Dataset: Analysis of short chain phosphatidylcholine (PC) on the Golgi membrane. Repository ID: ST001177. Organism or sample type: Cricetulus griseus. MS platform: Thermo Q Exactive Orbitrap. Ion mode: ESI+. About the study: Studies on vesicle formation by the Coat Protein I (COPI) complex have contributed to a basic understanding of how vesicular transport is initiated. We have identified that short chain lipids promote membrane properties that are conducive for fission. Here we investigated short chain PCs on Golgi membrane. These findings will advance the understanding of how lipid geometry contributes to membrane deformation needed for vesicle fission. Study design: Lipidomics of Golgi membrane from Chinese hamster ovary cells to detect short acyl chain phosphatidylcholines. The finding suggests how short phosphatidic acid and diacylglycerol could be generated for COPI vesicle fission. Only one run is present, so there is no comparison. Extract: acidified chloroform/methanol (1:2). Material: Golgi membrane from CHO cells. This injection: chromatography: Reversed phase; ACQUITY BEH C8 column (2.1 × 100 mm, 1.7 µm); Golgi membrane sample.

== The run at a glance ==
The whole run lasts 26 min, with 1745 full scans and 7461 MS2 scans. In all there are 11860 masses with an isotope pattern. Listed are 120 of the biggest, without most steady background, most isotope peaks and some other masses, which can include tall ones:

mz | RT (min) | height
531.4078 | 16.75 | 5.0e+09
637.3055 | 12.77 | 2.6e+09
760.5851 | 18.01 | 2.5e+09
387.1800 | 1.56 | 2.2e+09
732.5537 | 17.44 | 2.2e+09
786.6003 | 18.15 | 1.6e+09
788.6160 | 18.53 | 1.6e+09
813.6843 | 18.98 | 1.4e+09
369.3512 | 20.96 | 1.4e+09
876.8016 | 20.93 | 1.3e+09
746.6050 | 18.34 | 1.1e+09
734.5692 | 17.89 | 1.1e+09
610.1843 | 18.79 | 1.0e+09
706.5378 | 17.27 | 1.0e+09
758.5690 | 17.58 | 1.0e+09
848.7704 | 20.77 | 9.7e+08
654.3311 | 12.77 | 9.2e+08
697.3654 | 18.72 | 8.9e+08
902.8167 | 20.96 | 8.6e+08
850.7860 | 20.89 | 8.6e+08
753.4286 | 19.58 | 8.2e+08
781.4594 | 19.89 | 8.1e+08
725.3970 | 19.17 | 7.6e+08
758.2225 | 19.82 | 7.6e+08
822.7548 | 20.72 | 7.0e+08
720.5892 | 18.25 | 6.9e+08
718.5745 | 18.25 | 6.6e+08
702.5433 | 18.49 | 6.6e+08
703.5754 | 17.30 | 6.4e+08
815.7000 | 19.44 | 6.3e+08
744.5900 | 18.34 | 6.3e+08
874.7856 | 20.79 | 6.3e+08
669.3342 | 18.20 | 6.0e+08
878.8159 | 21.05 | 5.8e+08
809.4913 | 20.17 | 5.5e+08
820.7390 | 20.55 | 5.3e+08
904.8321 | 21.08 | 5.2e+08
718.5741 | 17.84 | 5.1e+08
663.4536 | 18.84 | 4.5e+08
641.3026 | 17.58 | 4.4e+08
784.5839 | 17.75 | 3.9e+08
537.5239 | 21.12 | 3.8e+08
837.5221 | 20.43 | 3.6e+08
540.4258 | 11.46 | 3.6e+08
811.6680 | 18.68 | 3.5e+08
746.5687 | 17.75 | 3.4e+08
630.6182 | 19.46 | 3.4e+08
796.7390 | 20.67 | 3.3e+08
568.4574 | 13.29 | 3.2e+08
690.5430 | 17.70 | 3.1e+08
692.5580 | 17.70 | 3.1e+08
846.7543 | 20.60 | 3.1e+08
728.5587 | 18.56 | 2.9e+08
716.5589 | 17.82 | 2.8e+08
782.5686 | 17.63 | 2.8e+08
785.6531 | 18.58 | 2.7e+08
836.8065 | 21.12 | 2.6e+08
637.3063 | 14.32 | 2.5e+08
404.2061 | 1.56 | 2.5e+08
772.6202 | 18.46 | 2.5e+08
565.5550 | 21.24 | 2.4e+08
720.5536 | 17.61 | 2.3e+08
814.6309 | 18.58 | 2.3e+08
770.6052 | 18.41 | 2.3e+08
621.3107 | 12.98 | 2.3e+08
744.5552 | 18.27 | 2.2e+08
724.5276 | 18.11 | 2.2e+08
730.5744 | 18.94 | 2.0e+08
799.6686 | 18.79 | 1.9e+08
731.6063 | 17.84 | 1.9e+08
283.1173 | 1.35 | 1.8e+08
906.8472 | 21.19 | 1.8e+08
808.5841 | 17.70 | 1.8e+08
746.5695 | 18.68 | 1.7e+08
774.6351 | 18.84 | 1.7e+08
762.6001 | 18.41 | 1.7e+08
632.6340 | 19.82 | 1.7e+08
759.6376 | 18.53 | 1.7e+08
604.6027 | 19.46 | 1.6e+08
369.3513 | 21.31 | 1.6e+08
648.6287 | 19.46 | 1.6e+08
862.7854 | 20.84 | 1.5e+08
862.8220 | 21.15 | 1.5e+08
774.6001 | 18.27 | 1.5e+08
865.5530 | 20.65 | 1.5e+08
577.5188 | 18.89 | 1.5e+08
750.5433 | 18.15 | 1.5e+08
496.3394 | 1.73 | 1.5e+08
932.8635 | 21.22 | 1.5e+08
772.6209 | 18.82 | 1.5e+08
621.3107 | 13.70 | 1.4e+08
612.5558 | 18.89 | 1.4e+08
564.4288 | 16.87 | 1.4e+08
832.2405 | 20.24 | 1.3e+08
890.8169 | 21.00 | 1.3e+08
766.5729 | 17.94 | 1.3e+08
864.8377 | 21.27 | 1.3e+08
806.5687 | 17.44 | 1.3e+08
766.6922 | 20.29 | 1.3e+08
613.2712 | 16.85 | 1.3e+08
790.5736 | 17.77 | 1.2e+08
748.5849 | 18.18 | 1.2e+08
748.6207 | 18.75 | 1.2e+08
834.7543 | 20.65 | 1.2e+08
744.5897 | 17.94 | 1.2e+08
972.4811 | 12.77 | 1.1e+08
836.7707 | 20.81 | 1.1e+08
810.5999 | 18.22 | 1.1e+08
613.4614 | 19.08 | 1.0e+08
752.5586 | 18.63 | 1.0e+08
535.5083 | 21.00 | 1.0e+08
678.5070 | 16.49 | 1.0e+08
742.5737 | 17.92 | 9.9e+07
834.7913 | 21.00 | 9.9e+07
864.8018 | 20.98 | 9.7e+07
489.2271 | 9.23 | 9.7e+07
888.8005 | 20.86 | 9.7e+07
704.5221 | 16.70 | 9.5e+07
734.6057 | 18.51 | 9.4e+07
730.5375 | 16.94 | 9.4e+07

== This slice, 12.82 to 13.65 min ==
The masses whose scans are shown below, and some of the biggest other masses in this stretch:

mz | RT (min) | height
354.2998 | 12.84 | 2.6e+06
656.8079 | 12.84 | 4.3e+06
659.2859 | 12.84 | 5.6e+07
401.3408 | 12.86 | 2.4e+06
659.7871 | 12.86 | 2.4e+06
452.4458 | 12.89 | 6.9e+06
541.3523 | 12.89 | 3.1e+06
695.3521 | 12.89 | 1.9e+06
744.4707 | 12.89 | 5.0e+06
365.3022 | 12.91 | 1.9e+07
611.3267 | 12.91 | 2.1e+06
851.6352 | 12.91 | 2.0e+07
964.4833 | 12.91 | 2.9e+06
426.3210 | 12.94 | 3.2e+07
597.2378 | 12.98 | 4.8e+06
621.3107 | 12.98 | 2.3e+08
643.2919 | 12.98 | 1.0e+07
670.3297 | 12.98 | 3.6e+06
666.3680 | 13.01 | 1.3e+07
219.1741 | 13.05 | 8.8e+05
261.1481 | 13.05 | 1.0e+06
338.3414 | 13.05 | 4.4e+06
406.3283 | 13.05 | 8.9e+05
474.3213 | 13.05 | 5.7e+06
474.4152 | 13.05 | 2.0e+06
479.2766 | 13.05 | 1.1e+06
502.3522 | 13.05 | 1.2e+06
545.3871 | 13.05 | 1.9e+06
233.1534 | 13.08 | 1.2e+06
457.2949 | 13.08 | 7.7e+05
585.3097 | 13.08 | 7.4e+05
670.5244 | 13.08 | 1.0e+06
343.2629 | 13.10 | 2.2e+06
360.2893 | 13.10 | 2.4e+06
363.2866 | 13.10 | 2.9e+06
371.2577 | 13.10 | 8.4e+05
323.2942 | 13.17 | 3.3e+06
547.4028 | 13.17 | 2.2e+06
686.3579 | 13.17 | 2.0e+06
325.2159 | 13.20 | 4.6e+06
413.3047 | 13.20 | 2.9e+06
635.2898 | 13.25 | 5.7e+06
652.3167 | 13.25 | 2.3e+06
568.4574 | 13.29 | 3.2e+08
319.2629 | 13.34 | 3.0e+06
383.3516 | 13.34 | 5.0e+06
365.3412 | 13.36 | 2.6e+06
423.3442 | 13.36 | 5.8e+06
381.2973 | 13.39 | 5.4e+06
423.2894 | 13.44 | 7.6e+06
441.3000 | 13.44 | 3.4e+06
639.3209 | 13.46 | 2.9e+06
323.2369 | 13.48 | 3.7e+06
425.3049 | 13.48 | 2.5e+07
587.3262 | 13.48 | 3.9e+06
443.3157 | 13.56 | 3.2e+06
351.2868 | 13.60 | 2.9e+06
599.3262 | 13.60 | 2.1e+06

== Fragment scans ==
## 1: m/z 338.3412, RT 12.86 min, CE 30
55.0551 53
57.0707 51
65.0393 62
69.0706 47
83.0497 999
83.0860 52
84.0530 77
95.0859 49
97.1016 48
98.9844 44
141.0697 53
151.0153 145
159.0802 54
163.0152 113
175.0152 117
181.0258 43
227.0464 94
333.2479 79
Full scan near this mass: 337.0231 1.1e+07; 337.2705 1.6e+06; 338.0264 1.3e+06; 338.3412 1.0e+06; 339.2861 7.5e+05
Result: The ion is C22H44NO+. Likely class: Fatty Acyls. This scan alone may not settle the call. The spectrum may be mixed.
Annotated peaks: 97.1016 C7H13+; 95.0859 C7H11+; 83.0860 C6H11+; 83.0497 C5H7O+; 69.0706 C5H9+; 65.0393 C5H5+; 57.0707 C4H9+; 55.0551 C4H7+

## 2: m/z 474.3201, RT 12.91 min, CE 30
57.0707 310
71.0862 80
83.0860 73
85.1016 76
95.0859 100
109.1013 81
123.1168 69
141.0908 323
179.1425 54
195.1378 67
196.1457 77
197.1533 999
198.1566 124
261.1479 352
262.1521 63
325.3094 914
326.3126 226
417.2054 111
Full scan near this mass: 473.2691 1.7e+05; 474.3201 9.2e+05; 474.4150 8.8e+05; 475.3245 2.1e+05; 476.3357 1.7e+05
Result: Tentative composition C28H44NO5+.

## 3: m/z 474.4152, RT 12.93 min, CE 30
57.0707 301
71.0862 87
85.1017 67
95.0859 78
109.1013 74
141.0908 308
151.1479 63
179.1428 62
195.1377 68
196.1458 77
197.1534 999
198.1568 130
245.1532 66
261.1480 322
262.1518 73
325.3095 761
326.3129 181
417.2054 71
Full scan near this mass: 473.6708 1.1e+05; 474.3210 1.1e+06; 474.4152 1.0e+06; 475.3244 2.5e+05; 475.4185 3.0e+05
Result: Low-mass fragments fit 151.1479 C11H19+, 109.1013 C8H13+, 95.0859 C7H11+, 85.1017 C6H13+, 71.0862 C5H11+. Formula: undetermined. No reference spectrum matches. The spectrum may be mixed.

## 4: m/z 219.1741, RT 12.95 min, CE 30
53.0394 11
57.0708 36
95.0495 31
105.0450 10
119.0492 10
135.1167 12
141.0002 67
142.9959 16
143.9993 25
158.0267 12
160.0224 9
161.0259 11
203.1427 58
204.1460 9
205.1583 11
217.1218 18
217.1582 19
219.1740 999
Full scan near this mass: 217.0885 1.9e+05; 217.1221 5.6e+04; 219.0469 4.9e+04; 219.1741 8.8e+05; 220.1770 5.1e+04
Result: Tentative composition C15H23O+.

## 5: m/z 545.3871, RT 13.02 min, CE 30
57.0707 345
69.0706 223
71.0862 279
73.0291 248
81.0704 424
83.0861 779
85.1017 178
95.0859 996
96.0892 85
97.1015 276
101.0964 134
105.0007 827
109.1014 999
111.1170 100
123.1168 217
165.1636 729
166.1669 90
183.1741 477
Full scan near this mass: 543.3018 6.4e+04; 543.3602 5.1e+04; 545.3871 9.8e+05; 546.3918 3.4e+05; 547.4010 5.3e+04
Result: Ranked ion formulas (unconfirmed): C30H57O6S+ 0.77. Top candidate: [M+H]+ of C30H56O6S. Under C30H57O6S+: peaks explained: 183.1741 C12H23O+, 165.1636 C12H21+, 111.1170 C8H15+, 109.1014 C8H13+, 105.0007 C3H5O2S+, 101.0964 C6H13O+, 97.1015 C7H13+, 95.0859 C7H11+, 85.1017 C6H13+, 83.0861 C6H11+, 81.0704 C6H9+, 73.0291 C3H5O2+, 71.0862 C5H11+, 69.0706 C5H9+, 57.0707 C4H9+. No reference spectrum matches.

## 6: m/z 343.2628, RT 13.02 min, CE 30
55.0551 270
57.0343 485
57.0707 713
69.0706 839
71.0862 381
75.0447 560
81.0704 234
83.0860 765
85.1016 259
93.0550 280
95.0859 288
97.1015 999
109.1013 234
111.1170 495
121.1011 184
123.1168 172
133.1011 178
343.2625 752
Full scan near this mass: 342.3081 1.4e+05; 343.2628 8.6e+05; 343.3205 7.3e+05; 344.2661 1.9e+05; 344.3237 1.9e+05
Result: The ion is C23H35O2+.
Annotated peaks: 343.2625 C23H35O2+ (precursor); 133.1011 C10H13+; 121.1011 C9H13+; 111.1170 C8H15+; 109.1013 C8H13+; 97.1015 C7H13+; 95.0859 C7H11+; 85.1016 C6H13+; 83.0860 C6H11+; 81.0704 C6H9+; 75.0447 C3H7O2+; 71.0862 C5H11+; 69.0706 C5H9+; 57.0707 C4H9+; 57.0343 C3H5O+; 55.0551 C4H7+

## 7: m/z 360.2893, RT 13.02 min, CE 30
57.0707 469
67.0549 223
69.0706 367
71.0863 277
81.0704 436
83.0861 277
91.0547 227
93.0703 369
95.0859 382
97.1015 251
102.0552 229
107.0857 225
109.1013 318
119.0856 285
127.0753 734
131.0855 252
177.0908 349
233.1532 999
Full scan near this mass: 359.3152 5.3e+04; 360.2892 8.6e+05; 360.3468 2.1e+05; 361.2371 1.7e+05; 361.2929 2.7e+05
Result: The ion is C23H38NO2+. Another ion of the same compound would help confirm this.
Annotated peaks: 233.1532 C15H21O2+; 177.0908 C11H13O2+; 131.0855 C10H11+; 127.0753 C7H11O2+; 119.0856 C9H11+; 109.1013 C8H13+; 107.0857 C8H11+; 102.0552 C4H8NO2+; 97.1015 C7H13+; 95.0859 C7H11+; 93.0703 C7H9+; 91.0547 C7H7+; 83.0861 C6H11+; 81.0704 C6H9+; 71.0863 C5H11+; 69.0706 C5H9+; 67.0549 C5H7+; 57.0707 C4H9+

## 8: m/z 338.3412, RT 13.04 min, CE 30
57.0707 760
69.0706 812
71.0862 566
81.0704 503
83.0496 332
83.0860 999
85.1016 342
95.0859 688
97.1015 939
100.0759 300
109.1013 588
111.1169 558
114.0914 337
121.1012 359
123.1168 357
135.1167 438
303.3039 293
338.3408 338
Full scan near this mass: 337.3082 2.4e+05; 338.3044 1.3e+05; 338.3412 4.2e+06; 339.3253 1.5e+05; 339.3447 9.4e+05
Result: The ion is C22H44NO+. Likely class: Fatty Acyls.
Annotated peaks: 338.3408 C22H44NO+ (precursor); 135.1167 C10H15+; 121.1012 C9H13+; 114.0914 C6H12NO+; 111.1169 C8H15+; 109.1013 C8H13+; 100.0759 C5H10NO+; 97.1015 C7H13+; 95.0859 C7H11+; 85.1016 C6H13+; 83.0860 C6H11+; 83.0496 C5H7O+; 81.0704 C6H9+; 71.0862 C5H11+; 69.0706 C5H9+; 57.0707 C4H9+

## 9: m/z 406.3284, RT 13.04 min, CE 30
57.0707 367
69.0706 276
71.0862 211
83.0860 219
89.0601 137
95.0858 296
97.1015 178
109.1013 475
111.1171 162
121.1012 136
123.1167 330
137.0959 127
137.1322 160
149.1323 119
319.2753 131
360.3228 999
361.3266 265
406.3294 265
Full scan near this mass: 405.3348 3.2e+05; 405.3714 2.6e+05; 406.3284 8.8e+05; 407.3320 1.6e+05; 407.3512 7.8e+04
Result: Tentative composition C23H45NNaO3+. Another ion of the same compound would help confirm this.
Annotated peaks: 406.3294 C23H45NNaO3+ (precursor); 149.1323 C11H17+; 137.1322 C10H17+; 137.0959 C9H13O+; 121.1012 C9H13+; 111.1171 C8H15+; 109.1013 C8H13+; 97.1015 C7H13+; 95.0858 C7H11+; 83.0860 C6H11+; 71.0862 C5H11+; 69.0706 C5H9+; 57.0707 C4H9+

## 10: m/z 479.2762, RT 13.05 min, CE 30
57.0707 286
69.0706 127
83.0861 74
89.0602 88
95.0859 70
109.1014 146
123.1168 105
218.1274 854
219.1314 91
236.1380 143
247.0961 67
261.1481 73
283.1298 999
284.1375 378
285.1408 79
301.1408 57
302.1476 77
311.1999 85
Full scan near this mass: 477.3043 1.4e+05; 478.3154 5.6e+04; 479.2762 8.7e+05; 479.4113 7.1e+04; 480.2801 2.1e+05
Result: Comes out with scan 2, and together they fit one molecule, C28H40O5, as [M+NH4]+ there and [M+Na]+ here. That would make the ion C28H40NaO5+.
Annotated peaks: 311.1999 C19H28NaO2+; 301.1408 C16H22NaO4+; 261.1481 C16H21O3+; 247.0961 C14H15O4+; 109.1014 C8H13+; 95.0859 C7H11+; 83.0861 C6H11+; 69.0706 C5H9+; 57.0707 C4H9+

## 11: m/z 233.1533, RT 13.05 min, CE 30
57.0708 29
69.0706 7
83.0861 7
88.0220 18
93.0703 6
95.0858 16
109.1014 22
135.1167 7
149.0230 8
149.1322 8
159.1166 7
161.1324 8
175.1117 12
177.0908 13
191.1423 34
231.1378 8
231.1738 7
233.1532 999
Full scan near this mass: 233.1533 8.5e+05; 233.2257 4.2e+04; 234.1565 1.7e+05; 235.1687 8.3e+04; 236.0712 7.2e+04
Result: Appears at about the same time as scan 7, whose fragments include this mass, so it may be a piece formed before the scan. Going by this scan only: The ion is C15H21O2+.
Annotated peaks: 233.1532 C15H21O2+ (precursor); 177.0908 C11H13O2+ (C4H8 lost); 175.1117 C12H15O+ (C3H6O lost); 161.1324 C12H17+ (C3H4O2 lost); 159.1166 C12H15+ (C3H6O2 lost); 149.1322 C11H17+ (C4H4O2 lost); 135.1167 C10H15+ (C5H6O2 lost); 109.1014 C8H13+; 95.0858 C7H11+; 93.0703 C7H9+; 83.0861 C6H11+; 69.0706 C5H9+; 57.0708 C4H9+

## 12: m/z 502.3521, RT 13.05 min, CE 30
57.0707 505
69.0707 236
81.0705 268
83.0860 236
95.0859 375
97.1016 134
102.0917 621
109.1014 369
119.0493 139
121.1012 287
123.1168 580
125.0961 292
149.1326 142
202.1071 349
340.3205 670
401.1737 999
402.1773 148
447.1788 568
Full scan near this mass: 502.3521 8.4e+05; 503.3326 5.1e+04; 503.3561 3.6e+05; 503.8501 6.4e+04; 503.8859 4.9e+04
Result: Tentative composition C30H48NO5+.
Annotated peaks: 340.3205 C21H42NO2+; 202.1071 C9H16NO4+; 149.1326 C11H17+; 125.0961 C8H13O+; 121.1012 C9H13+; 119.0493 C8H7O+; 109.1014 C8H13+; 102.0917 C5H12NO+; 97.1016 C7H13+; 95.0859 C7H11+; 83.0860 C6H11+; 81.0705 C6H9+; 69.0707 C5H9+; 57.0707 C4H9+

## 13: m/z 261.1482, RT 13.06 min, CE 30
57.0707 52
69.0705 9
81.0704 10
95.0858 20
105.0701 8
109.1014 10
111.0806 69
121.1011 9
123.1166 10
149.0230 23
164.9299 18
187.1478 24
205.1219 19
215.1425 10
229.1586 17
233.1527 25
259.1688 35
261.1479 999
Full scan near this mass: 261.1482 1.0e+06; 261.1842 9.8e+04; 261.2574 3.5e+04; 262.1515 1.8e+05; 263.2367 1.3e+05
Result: The ion is C16H21O3+.
Annotated peaks: 261.1479 C16H21O3+ (precursor); 215.1425 C15H19O+ (CH2O2 lost); 205.1219 C13H17O2+ (C3H4O lost); 187.1478 C14H19+ (C2H2O3 lost); 149.0230 C8H5O3+; 121.1011 C9H13+; 111.0806 C7H11O+; 109.1014 C8H13+; 105.0701 C8H9+; 95.0858 C7H11+; 81.0704 C6H9+; 69.0705 C5H9+; 57.0707 C4H9+

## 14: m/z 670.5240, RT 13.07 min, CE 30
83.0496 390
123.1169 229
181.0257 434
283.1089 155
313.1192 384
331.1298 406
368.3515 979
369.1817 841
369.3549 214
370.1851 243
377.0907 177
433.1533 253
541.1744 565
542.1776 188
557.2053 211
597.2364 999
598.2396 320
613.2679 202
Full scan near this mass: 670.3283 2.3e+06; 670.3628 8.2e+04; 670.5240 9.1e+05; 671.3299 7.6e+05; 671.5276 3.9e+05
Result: Low-mass fragments fit 83.0496 C5H7O+. Formula: undetermined. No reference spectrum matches. The spectrum may be mixed.

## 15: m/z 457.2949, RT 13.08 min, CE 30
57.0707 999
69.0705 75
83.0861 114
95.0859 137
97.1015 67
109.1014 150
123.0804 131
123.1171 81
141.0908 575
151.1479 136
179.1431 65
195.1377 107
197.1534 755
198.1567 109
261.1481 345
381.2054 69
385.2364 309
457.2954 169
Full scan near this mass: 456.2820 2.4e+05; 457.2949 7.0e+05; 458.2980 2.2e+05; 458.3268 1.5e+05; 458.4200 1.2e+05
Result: Appears at about the same time as scan 10, and the two masses fit one molecule, C28H40O5, as [M+Na]+ there and [M+H]+ here. That would make the ion C28H41O5+.
Annotated peaks: 457.2954 C28H41O5+ (precursor); 261.1481 C16H21O3+; 197.1534 C12H21O2+; 195.1377 C12H19O2+; 179.1431 C12H19O+; 151.1479 C11H19+; 141.0908 C8H13O2+; 123.0804 C8H11O+; 109.1014 C8H13+; 97.1015 C7H13+; 95.0859 C7H11+; 83.0861 C6H11+; 69.0705 C5H9+; 57.0707 C4H9+

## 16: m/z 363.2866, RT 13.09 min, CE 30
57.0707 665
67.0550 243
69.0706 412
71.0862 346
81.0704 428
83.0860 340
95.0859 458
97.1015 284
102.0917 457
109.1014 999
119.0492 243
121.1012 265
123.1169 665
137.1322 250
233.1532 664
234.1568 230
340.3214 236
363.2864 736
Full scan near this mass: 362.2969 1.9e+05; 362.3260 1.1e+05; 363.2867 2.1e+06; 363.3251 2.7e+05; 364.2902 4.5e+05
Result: The ion is C21H40NaO3+. Another ion of the same compound would help confirm this.
Annotated peaks: 363.2864 C21H40NaO3+ (precursor); 137.1322 C10H17+; 121.1012 C9H13+; 109.1014 C8H13+; 97.1015 C7H13+; 95.0859 C7H11+; 83.0860 C6H11+; 81.0704 C6H9+; 71.0862 C5H11+; 69.0706 C5H9+; 67.0550 C5H7+; 57.0707 C4H9+

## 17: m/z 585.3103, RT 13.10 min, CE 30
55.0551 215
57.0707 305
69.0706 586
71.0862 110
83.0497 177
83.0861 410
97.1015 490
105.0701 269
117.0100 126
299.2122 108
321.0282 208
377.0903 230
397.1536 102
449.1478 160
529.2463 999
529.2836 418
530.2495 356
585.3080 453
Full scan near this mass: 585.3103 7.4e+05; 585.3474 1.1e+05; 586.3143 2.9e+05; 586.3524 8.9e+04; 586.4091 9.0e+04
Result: Low-mass fragments fit 105.0701 C8H9+, 97.1015 C7H13+, 83.0861 C6H11+, 83.0497 C5H7O+, 71.0862 C5H11+, 69.0706 C5H9+. Formula: undetermined. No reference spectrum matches.

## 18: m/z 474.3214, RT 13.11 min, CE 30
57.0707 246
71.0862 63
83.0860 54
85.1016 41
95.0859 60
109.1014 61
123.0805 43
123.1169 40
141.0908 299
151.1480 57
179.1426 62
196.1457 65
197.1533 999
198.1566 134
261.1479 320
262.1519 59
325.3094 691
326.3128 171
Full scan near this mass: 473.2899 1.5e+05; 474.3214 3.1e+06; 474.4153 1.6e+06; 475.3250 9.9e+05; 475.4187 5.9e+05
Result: Appears at about the same time as scan 10, and together they fit one molecule, C28H40O5, as [M+Na]+ there and [M+NH4]+ here. The ion is then C28H44NO5+.
Annotated peaks: 197.1533 C12H21O2+; 179.1426 C12H19O+; 151.1480 C11H19+; 141.0908 C8H13O2+; 123.0805 C8H11O+; 109.1014 C8H13+; 95.0859 C7H11+; 85.1016 C6H13+; 83.0860 C6H11+; 71.0862 C5H11+; 57.0707 C4H9+

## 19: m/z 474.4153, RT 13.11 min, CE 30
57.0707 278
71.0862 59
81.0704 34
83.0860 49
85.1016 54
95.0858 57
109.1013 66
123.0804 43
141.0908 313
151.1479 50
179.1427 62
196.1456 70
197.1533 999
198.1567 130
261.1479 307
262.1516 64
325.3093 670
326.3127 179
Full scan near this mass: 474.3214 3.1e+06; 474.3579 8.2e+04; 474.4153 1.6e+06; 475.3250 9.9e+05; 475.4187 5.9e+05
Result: Low-mass fragments fit 151.1479 C11H19+, 109.1013 C8H13+, 95.0858 C7H11+, 85.1016 C6H13+, 71.0862 C5H11+. Formula: undetermined. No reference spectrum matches. The spectrum may be mixed.

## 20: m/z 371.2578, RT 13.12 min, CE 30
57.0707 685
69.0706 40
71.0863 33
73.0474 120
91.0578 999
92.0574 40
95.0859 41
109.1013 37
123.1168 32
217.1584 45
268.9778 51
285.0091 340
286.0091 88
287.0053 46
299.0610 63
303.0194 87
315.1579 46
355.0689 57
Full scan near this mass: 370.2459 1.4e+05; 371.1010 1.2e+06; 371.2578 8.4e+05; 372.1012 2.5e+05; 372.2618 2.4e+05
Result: Reads as metal adduct ion. The spectrum may be mixed.

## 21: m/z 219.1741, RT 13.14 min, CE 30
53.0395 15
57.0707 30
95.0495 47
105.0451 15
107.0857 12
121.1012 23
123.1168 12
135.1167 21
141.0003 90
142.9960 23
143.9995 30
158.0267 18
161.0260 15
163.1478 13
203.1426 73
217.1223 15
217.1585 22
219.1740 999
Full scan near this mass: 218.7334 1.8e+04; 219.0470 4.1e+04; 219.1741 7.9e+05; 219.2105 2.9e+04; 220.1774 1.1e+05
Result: Tentative composition C15H23O+.
Annotated peaks: 219.1740 C15H23O+ (precursor); 203.1426 C14H19O+ (CH4 lost); 163.1478 C12H19+ (C3H4O lost); 135.1167 C10H15+ (C5H8O lost); 121.1012 C9H13+ (C6H10O lost); 107.0857 C8H11+; 95.0495 C6H7O+; 57.0707 C4H9+; 53.0395 C4H5+

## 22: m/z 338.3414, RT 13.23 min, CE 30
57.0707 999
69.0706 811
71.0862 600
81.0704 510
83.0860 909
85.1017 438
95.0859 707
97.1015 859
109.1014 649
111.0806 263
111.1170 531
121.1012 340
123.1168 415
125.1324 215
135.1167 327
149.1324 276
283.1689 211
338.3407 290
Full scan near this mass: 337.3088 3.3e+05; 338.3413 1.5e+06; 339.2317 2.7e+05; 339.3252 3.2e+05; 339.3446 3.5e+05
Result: C22H44NO+; most likely C22H43NO as [M+H]+. No structure assigned. Likely class: Fatty Acyls.
Annotated peaks: 338.3407 C22H44NO+ (precursor); 149.1324 C11H17+; 135.1167 C10H15+; 125.1324 C9H17+; 121.1012 C9H13+; 111.1170 C8H15+; 111.0806 C7H11O+; 109.1014 C8H13+; 97.1015 C7H13+; 95.0859 C7H11+; 85.1017 C6H13+; 83.0860 C6H11+; 81.0704 C6H9+; 71.0862 C5H11+; 69.0706 C5H9+; 57.0707 C4H9+

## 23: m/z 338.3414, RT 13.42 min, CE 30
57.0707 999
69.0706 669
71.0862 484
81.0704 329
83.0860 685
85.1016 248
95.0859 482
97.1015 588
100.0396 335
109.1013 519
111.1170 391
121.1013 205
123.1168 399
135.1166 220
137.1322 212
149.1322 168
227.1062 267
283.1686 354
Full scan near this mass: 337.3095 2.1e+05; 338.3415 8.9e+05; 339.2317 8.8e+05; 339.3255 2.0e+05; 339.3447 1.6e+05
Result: C22H44NO+; most likely C22H43NO as [M+H]+. No structure assigned. Likely class: Fatty Acyls.
Annotated peaks: 149.1322 C11H17+; 137.1322 C10H17+; 135.1166 C10H15+; 121.1013 C9H13+; 111.1170 C8H15+; 109.1013 C8H13+; 97.1015 C7H13+; 95.0859 C7H11+; 85.1016 C6H13+; 83.0860 C6H11+; 81.0704 C6H9+; 71.0862 C5H11+; 69.0706 C5H9+; 57.0707 C4H9+

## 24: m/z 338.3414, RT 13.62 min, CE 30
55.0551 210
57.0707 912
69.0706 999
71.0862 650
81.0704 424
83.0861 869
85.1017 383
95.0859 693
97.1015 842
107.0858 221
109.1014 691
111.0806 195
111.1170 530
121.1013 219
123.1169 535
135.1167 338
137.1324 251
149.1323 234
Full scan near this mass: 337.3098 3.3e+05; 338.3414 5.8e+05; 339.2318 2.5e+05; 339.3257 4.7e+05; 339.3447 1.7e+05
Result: C22H44NO+; most likely C22H43NO as [M+H]+. No structure assigned. Likely class: Fatty Acyls.
Annotated peaks: 149.1323 C11H17+; 137.1324 C10H17+; 135.1167 C10H15+; 121.1013 C9H13+; 111.1170 C8H15+; 111.0806 C7H11O+; 109.1014 C8H13+; 107.0858 C8H11+; 97.1015 C7H13+; 95.0859 C7H11+; 85.1017 C6H13+; 83.0861 C6H11+; 81.0704 C6H9+; 71.0862 C5H11+; 69.0706 C5H9+; 57.0707 C4H9+; 55.0551 C4H7+

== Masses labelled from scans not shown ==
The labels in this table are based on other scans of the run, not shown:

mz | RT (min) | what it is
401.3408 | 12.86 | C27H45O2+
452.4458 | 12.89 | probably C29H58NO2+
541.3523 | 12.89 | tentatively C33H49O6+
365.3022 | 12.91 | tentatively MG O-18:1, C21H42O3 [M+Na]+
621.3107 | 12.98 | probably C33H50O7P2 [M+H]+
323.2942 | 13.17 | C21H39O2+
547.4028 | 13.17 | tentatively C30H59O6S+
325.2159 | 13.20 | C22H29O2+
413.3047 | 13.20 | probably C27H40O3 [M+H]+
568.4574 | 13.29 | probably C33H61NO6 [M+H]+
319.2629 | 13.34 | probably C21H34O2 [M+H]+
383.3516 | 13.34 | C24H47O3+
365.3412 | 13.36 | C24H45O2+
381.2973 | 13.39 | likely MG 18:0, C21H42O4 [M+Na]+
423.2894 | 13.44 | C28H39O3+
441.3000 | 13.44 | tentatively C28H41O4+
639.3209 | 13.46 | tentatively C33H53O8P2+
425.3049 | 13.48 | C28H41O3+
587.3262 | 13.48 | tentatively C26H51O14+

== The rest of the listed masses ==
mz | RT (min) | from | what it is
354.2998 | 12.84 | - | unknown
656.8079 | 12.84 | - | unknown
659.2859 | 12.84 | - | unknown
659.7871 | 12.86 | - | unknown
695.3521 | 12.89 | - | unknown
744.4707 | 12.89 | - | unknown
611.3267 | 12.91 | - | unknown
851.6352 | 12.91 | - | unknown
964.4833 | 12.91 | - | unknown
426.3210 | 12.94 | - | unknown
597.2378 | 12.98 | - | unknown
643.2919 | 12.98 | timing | probably [M+Na]+ of the molecule that gives 621.3107 (C33H50O7P2)
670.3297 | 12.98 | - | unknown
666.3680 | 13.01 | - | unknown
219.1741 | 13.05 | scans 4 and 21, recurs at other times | tentatively C15H23O+ (perhaps background, or a peak's tail)
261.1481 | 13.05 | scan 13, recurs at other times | C16H21O3+ (perhaps background, or a peak's tail)
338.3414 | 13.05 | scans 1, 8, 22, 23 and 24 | probably C22H43NO [M+H]+
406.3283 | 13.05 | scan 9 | tentatively C23H45NNaO3+
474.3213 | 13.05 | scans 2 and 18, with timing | probably [M+NH4]+ of the molecule that gives 479.2766 (C28H40O5)
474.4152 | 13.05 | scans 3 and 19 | unknown
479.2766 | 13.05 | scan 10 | probably C28H40O5 [M+Na]+
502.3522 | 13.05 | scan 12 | tentatively C30H48NO5+
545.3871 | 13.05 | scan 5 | unknown
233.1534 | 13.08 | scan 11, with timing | C15H21O2+, probably an in-source fragment of the molecule that gives 360.2893 (C23H38NO2+)
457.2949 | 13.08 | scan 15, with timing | probably [M+H]+ of the molecule that gives 479.2766 (C28H40O5)
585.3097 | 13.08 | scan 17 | unknown
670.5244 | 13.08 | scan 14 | unknown
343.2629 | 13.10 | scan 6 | C23H35O2+
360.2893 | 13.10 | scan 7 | probably C23H38NO2+
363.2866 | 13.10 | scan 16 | probably C21H40NaO3+
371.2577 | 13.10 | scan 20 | probably a metal adduct ion
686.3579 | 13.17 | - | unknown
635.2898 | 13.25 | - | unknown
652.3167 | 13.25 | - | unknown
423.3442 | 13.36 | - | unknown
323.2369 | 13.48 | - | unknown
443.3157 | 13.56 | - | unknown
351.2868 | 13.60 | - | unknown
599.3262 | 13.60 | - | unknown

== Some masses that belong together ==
- At 12.98 min, 2 masses probably come from one molecule, C33H50O7P2: 621.3107 [M+H]+ and 643.2919 [M+Na]+.
- At 13.05 min, 3 masses probably come from one molecule, C28H40O5: 479.2766 [M+Na]+, 457.2949 [M+H]+ and 474.3213 [M+NH4]+.